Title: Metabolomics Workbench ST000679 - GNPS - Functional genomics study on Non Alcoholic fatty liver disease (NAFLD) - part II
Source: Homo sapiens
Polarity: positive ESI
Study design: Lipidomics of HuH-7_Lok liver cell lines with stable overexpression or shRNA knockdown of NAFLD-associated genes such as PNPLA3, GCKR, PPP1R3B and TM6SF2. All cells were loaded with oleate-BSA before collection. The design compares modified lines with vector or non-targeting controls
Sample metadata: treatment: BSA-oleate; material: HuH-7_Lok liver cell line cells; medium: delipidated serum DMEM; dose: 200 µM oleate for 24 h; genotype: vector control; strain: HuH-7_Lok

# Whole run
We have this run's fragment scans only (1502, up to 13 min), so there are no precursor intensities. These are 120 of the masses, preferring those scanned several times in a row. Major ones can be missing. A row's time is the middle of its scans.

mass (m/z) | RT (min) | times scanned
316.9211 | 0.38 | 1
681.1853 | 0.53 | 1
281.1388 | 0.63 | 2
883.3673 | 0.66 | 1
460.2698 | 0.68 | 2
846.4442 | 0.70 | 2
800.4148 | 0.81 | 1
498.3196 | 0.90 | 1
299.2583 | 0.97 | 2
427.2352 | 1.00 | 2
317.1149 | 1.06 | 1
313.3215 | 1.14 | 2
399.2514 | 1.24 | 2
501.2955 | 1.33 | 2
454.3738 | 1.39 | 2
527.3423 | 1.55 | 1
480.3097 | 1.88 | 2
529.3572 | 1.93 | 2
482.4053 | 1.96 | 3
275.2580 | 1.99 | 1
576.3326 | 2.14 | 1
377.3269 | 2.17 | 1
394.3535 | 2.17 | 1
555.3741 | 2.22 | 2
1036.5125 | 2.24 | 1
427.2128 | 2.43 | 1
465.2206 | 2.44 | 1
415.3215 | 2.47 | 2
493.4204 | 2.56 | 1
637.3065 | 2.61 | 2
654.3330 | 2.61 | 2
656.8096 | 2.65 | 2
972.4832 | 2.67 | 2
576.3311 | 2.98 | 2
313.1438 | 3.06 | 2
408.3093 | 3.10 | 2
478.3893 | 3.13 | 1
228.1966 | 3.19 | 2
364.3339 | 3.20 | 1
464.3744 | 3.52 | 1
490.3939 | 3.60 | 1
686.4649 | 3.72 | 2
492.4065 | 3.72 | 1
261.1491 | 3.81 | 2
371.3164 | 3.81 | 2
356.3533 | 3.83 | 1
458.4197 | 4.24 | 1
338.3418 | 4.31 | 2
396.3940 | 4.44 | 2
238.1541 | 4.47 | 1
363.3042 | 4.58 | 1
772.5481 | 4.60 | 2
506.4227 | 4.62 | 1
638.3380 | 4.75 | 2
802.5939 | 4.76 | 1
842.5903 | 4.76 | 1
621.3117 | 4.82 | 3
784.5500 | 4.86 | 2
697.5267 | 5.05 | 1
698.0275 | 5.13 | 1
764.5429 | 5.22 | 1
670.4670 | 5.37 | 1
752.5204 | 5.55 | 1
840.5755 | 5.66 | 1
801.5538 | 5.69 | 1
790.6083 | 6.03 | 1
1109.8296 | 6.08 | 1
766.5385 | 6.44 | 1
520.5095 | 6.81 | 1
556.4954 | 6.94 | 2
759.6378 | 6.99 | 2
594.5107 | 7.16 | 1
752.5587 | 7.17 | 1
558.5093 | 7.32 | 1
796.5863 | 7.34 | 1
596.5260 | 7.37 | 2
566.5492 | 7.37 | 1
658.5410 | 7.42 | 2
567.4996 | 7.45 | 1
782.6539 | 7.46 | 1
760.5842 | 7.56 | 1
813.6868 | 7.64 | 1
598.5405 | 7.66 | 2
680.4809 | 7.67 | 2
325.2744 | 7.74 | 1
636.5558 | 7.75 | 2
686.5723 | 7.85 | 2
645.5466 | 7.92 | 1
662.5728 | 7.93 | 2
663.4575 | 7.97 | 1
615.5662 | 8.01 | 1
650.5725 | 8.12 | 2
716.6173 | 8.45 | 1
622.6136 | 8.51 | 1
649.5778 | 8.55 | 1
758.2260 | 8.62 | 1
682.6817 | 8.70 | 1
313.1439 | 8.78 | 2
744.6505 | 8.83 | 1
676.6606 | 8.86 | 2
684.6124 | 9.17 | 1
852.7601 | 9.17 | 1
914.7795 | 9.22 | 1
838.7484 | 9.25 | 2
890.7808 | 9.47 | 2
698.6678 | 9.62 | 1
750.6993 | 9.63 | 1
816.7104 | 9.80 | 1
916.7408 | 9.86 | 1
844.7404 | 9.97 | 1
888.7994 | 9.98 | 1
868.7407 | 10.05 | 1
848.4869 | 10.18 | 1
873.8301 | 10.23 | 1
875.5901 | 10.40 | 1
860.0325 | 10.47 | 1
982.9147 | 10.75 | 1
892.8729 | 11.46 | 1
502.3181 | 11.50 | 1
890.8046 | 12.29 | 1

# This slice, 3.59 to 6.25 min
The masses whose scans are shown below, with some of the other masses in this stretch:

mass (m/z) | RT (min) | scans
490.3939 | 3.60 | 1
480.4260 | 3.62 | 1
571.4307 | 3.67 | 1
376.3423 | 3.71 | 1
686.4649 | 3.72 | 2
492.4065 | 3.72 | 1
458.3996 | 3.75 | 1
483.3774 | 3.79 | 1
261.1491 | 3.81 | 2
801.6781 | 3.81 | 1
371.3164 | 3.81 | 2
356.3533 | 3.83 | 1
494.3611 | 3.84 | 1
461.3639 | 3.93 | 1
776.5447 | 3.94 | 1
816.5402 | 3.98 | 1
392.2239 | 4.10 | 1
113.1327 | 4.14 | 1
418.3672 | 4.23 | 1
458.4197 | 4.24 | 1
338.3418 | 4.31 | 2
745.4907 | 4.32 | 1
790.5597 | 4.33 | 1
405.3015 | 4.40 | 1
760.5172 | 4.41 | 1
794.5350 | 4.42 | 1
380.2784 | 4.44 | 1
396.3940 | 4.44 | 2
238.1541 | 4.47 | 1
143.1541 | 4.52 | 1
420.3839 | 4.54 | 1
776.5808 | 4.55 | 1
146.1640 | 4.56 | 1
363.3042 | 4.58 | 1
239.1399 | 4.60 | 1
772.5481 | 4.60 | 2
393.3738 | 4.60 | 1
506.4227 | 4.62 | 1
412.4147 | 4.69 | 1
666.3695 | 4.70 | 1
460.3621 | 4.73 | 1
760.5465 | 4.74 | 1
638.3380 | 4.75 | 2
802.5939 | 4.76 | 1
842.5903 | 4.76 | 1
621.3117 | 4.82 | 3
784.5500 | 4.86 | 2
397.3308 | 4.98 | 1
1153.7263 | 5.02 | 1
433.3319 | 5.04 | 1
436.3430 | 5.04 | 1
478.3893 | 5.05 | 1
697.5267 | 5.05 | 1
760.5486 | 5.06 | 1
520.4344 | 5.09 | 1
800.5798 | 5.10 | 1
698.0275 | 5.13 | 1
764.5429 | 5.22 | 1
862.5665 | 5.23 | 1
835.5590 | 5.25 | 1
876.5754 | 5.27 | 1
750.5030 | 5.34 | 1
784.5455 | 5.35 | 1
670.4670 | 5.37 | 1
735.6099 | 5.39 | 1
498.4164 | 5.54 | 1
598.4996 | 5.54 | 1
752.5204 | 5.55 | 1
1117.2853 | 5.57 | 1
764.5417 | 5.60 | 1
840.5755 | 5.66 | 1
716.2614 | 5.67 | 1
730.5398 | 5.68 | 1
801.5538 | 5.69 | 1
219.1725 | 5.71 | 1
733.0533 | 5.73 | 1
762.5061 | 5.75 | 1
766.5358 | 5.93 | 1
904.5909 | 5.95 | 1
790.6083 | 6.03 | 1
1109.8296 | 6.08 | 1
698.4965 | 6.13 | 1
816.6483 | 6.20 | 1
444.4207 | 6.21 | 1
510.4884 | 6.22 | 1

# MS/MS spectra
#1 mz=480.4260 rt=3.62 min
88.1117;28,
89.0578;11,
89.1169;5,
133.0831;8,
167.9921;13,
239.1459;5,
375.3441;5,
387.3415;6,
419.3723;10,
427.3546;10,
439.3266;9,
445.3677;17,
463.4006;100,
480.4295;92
Candidate ion formulas, none certain: C30H55N3Na+, score 0.73. If right, neutral C30H55N3, [M+Na]+. Precursor loses NH3 to 463.4006. Low-mass fragments fit 88.1117 C5H14N+.

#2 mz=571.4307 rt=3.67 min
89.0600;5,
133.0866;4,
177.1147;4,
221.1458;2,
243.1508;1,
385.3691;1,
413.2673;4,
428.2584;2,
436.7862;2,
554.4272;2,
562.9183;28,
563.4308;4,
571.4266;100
Low-mass fragments fit 133.0866 C6H13O3+, 89.0600 C4H9O2+.

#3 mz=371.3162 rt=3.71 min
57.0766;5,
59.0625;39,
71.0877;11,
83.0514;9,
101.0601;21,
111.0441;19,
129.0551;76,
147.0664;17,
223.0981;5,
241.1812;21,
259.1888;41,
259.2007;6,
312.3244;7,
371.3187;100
Low-mass fragments fit 129.0551 C6H9O3+, 101.0601 C5H9O2+.

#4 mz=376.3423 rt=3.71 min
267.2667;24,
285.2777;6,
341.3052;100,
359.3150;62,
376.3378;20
Ion C21H46NO4+, likely [M+NH4]+ of C21H42O4; structure open. (p = 1.00)

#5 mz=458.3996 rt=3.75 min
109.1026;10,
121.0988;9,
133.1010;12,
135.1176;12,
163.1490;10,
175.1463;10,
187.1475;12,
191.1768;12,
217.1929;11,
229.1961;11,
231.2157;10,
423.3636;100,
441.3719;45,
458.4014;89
Ion formula C30H52NO2+; adduct and structure open. (p = 0.99)

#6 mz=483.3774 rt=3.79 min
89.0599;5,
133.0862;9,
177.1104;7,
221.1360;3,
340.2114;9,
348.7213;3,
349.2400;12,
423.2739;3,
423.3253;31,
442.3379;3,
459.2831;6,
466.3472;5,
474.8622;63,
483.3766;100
Low-mass fragments fit 133.0862 C6H13O3+, 89.0599 C4H9O2+.

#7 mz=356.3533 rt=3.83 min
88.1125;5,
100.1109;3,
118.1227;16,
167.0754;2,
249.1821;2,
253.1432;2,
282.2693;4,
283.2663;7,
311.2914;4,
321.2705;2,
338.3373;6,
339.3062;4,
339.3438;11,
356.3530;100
Ion C22H46NO2+, likely [M+H]+ of C22H45NO2; structure open.

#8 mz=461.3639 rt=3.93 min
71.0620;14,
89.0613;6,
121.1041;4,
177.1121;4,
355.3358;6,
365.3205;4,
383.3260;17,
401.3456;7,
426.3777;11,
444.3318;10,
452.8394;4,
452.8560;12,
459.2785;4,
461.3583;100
No annotation.

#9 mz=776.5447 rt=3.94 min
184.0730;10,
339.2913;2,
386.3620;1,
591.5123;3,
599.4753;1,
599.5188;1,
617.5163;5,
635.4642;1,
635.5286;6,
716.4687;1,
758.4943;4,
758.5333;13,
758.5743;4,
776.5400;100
Tentative composition C41H79NO10P+. (p = 0.55)

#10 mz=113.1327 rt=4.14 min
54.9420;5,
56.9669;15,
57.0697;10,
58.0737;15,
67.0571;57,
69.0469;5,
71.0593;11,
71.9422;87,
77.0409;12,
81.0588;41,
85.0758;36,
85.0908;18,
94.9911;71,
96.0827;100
Low-mass fragments fit 57.0697 C4H9+.

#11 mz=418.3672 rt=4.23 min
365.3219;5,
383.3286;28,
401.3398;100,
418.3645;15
Ion formula C27H48NO2+; adduct and structure open. (p = 1.00)

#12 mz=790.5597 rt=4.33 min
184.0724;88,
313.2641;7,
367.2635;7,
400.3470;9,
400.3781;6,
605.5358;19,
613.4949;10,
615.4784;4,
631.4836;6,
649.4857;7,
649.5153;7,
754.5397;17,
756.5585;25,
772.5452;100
Tentative composition C42H81NO10P+. (p = 0.69)

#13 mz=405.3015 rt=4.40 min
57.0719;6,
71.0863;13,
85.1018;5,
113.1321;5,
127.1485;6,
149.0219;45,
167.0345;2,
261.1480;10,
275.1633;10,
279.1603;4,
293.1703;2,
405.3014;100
Ion formula C25H41O4+; adduct and structure open.

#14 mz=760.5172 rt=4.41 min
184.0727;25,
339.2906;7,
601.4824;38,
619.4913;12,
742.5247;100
Tentative composition C40H75NO10P+.

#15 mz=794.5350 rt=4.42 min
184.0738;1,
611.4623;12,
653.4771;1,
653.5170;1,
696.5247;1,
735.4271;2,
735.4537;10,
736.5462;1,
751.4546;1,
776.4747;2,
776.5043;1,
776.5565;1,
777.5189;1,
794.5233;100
Tentative composition C42H78NNaO9P+. (p = 0.82) Class: Glycerophospholipids.

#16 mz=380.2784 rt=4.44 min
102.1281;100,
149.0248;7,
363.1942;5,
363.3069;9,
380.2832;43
Candidate ion formulas, none certain: C22H38NO4+, score 0.37. Low-mass fragments fit 102.1281 C6H16N+.

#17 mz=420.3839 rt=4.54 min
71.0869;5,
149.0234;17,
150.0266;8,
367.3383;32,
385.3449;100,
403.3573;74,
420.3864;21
Precursor loses NH3 to 403.3573, H2O + NH3 to 385.3449.

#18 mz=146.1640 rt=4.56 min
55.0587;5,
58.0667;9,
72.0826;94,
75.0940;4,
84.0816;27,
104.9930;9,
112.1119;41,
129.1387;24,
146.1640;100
Low-mass fragments fit 129.1387 C7H17N2+.

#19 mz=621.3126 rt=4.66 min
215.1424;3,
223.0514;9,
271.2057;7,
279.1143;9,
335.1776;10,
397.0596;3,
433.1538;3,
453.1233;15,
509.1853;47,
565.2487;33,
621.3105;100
Ion C33H51O7P2+, likely [M+H]+ of C33H50O7P2; structure open. (p = 0.94) Class: Benzene and substituted derivatives.

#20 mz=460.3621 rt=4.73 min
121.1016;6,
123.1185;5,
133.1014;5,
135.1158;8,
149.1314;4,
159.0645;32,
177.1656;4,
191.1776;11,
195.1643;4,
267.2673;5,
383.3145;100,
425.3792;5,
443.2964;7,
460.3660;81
Tentative composition C25H50NO6+.

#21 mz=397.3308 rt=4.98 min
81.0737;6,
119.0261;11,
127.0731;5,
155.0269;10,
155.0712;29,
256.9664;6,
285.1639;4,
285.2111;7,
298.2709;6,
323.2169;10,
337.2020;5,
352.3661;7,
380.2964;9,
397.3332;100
Tentative composition C24H45O4+.

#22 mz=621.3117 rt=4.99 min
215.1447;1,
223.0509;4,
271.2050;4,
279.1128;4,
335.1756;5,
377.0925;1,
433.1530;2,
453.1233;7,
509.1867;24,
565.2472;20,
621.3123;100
Ion C33H51O7P2+, likely [M+H]+ of C33H50O7P2; structure open. (p = 0.93) Class: Benzene and substituted derivatives.

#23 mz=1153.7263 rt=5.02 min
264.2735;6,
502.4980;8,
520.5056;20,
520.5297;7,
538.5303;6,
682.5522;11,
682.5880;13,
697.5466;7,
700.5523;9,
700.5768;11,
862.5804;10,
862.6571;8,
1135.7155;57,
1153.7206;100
Ion C57H105N2O21+, likely [M+H]+ of C57H104N2O21; structure open. (p = 0.71).
Structure candidates for C57H104N2O21 [M+H]+, most likely first: GM3 d18:1/16:0, CCCCCCCCCCCCCC=CC(O)C(COC1OC(CO)C(OC2OC(CO)C(O)C(OC3(C(=O)O)CC(O)C(NC(C)=O)C(C(O)C(O)CO)O3)C2O)C(O)C1O)NC(=O)CCCCCCCCCCCCCCC (39%); GM3 d20:1/14:0, CCCCCCCCCCCCCCCC=CC(O)C(COC1OC(CO)C(OC2OC(CO)C(O)C(OC3(C(=O)O)CC(O)C(NC(C)=O)C(C(O)C(O)CO)O3)C2O)C(O)C1O)NC(=O)CCCCCCCCCCCCC (5%); not listed (56%)

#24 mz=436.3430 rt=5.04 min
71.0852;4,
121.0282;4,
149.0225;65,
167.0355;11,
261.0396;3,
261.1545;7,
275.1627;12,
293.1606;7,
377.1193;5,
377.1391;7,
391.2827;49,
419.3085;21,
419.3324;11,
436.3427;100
Tentative composition C26H46NO4+. The call may need more than this one scan. (p = 0.62).
Structure candidates for C26H42O4 [M+NH4]+, most likely first: Diisononyl phthalate, CC(C)CCCCCCOC(=O)c1ccccc1C(=O)OCCCCCCC(C)C (21%); Dinonyl phthalate, CCCCCCCCCOC(=O)c1ccccc1C(=O)OCCCCCCCCC (9%); Octyl decyl phthalate, CCCCCCCCCCOC(=O)c1ccccc1C(=O)OCCCCCCCC (7%); not listed (63%)

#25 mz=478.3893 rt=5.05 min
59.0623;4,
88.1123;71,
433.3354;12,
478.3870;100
Tentative composition C29H52NO4+. The call may need more than this one scan. (p = 0.72)

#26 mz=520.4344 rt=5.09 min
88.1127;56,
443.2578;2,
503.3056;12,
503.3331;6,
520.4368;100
Candidate ion formulas, none certain: C32H58NO4+, score 0.19. Low-mass fragments fit 88.1127 C5H14N+.

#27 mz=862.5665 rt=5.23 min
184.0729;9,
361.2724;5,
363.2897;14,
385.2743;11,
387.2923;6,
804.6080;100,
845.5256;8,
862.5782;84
Tentative composition C48H81NO10P+.

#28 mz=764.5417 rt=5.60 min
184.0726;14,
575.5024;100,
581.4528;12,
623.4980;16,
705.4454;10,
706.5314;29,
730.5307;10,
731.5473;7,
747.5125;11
Fragments are those of a phosphatidylglycerol (or its isomer BMP). Mass fits PG 34:2, C40H75O10P, as [M+NH4]+.

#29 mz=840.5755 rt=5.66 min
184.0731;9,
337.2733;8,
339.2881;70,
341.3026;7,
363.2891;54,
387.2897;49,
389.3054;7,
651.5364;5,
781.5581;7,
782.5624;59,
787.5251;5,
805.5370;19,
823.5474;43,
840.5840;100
Precursor loses NH3 to 823.5474, H2O + NH3 to 805.5370.

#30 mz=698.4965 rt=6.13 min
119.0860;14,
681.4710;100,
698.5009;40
Tentative composition C42H68NO7+. (p = 0.58).
Structure candidates for C42H64O7 [M+NH4]+, most likely first: CCCCCCCCCCCCCCCCCC(=O)OCC(O)C1OC(c2ccc(C)c(C)c2)OC2COC(c3ccc(C)c(C)c3)OC21 (14%); not listed (86%)

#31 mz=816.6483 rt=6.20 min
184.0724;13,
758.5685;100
Ion C46H91NO8P+, likely [M+H]+ of C46H90NO8P; structure open. (p = 0.88)

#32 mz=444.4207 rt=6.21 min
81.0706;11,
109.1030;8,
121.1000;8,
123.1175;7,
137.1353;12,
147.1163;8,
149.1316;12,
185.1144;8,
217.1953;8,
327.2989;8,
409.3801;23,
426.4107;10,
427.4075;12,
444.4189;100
Precursor loses H2O to 426.4107. Low-mass fragments fit 147.1163 C11H15+, 123.1175 C9H15+, 81.0706 C6H9+.

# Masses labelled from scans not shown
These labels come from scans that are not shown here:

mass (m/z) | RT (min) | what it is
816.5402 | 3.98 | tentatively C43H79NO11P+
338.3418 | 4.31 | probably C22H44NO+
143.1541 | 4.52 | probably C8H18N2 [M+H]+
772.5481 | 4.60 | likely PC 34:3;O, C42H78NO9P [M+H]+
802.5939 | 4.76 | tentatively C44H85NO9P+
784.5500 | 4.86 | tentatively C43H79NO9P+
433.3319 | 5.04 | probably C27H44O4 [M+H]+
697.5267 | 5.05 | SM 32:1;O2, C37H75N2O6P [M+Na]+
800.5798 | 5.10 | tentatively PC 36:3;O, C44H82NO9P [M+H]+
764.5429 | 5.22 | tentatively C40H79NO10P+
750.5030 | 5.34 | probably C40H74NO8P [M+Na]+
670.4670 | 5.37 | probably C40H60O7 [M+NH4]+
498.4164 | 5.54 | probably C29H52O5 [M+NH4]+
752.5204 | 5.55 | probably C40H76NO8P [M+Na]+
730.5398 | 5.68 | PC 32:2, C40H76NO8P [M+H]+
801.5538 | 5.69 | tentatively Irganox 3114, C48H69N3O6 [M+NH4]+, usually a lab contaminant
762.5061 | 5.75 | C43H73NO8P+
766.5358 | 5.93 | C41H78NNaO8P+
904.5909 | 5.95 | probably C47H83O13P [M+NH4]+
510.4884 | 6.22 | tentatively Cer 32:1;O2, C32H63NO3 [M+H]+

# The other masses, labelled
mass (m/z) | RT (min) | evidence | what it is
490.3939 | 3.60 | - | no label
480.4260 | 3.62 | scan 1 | no label
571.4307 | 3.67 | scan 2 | no label
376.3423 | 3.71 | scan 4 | probably C21H42O4 [M+NH4]+
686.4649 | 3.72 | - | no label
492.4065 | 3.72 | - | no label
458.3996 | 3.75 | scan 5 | C30H52NO2+
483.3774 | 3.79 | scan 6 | no label
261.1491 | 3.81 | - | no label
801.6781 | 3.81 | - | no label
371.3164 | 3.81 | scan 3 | no label
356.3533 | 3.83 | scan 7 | probably C22H45NO2 [M+H]+
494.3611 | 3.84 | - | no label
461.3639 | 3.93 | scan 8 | no label
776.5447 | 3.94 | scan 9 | tentatively C41H79NO10P+
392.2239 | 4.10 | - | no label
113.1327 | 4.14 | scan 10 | no label
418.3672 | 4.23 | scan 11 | C27H48NO2+
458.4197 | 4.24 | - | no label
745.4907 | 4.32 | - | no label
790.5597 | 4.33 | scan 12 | tentatively C42H81NO10P+
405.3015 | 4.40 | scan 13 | probably C25H41O4+
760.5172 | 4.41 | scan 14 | tentatively C40H75NO10P+
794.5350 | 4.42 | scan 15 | tentatively C42H78NNaO9P+
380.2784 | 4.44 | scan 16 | no label
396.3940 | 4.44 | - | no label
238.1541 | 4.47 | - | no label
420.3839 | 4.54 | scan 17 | no label
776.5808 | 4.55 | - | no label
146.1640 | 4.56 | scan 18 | no label
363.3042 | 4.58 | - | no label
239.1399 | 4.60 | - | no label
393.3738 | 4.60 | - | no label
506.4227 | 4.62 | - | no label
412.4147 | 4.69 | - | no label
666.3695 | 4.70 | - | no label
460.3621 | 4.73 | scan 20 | tentatively C25H50NO6+
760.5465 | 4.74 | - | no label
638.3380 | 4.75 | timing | probably [M+NH4]+ of the molecule that gives 621.3117 (C33H50O7P2)
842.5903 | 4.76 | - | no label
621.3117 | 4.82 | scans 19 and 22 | probably C33H50O7P2 [M+H]+
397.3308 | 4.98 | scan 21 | tentatively C24H45O4+
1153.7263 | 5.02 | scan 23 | probably C57H104N2O21 [M+H]+
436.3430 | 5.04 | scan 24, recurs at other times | tentatively C26H46NO4+ (perhaps background, or a peak's tail)
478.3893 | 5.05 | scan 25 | tentatively C29H52NO4+
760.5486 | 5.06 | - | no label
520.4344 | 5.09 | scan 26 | no label
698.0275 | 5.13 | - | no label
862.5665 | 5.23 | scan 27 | tentatively C48H81NO10P+
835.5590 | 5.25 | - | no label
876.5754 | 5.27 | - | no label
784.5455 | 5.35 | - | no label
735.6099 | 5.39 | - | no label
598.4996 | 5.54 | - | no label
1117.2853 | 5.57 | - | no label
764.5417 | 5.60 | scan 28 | PG 34:2 or its isomer BMP, C40H75O10P [M+NH4]+
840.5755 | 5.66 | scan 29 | no label
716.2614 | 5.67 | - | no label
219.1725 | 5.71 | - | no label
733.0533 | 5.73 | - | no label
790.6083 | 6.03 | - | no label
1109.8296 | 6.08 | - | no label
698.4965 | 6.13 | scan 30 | tentatively C42H68NO7+
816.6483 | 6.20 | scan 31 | probably C46H90NO8P [M+H]+
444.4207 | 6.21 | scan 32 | no label

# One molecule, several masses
- At 4.82 min, 2 masses probably come from one molecule, C33H50O7P2: 621.3117 [M+H]+ and 638.3380 [M+NH4]+.